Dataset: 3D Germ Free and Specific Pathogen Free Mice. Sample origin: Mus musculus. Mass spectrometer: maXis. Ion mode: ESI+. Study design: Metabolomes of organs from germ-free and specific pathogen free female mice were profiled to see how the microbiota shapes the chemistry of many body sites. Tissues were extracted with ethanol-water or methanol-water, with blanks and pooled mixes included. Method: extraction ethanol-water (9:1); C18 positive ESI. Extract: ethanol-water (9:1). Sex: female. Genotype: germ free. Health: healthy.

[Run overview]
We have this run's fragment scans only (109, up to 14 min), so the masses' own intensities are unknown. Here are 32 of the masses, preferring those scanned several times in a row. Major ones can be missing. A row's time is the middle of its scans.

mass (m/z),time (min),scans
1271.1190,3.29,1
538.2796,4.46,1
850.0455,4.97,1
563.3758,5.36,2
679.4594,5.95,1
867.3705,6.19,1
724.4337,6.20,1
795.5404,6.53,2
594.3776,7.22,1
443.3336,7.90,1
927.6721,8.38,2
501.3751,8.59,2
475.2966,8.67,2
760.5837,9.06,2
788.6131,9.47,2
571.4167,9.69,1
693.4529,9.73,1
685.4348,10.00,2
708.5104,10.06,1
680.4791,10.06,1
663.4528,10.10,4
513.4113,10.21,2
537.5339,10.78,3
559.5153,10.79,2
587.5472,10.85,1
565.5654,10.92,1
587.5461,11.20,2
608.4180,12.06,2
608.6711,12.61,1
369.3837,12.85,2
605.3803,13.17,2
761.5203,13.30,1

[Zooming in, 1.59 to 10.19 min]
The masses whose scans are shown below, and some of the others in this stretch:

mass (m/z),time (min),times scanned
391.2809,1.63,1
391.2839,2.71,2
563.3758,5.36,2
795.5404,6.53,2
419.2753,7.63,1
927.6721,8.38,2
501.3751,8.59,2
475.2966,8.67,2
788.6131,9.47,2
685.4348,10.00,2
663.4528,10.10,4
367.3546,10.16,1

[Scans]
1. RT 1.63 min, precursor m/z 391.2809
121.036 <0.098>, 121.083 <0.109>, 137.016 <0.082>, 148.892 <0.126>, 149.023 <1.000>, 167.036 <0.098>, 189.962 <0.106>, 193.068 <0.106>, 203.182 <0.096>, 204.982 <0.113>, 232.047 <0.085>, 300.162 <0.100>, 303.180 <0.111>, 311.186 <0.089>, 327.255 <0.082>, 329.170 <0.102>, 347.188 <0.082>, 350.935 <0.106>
Tentative composition C22H40NaO4+.

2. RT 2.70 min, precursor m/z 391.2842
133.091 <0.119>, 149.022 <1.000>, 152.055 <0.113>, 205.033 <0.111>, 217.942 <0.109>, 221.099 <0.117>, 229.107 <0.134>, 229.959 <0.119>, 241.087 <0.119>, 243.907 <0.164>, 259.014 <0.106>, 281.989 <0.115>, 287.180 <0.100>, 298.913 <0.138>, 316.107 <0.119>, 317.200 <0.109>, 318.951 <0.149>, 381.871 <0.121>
Tentative composition C24H39O4+. Much of the strong signal is not assigned to this ion.

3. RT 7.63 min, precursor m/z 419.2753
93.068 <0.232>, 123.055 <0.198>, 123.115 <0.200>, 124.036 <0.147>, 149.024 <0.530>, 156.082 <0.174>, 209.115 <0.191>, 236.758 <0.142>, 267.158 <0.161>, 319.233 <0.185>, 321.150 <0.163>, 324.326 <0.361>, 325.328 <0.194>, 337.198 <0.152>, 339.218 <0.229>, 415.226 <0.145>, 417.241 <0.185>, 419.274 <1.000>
Fragments with one fitting formula: 156.082 C11H10N+.

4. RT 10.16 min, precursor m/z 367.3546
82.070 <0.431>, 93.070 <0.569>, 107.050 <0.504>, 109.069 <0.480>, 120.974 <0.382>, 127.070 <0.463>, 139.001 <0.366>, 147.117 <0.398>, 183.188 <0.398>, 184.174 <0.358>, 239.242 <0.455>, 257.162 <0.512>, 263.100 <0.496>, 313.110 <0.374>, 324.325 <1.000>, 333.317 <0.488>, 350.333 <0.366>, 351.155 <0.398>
Tentative composition C24H47O2+. A better scan would help confirm this. Much of the strong signal is not assigned to this ion.

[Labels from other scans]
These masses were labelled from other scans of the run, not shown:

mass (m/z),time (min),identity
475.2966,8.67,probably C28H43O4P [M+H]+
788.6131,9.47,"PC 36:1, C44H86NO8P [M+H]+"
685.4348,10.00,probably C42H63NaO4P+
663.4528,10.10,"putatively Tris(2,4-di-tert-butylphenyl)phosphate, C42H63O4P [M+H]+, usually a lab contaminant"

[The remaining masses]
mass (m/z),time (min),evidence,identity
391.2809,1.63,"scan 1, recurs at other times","tentatively C22H40NaO4+ (perhaps background, or a peak's tail)"
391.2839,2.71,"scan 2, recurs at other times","tentatively C24H39O4+ (the spectrum may be mixed) (perhaps background, or a peak's tail)"
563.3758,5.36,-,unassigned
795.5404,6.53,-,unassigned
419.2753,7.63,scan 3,unassigned
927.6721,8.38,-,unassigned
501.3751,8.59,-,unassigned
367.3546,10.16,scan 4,tentatively C24H47O2+ (the spectrum may be mixed)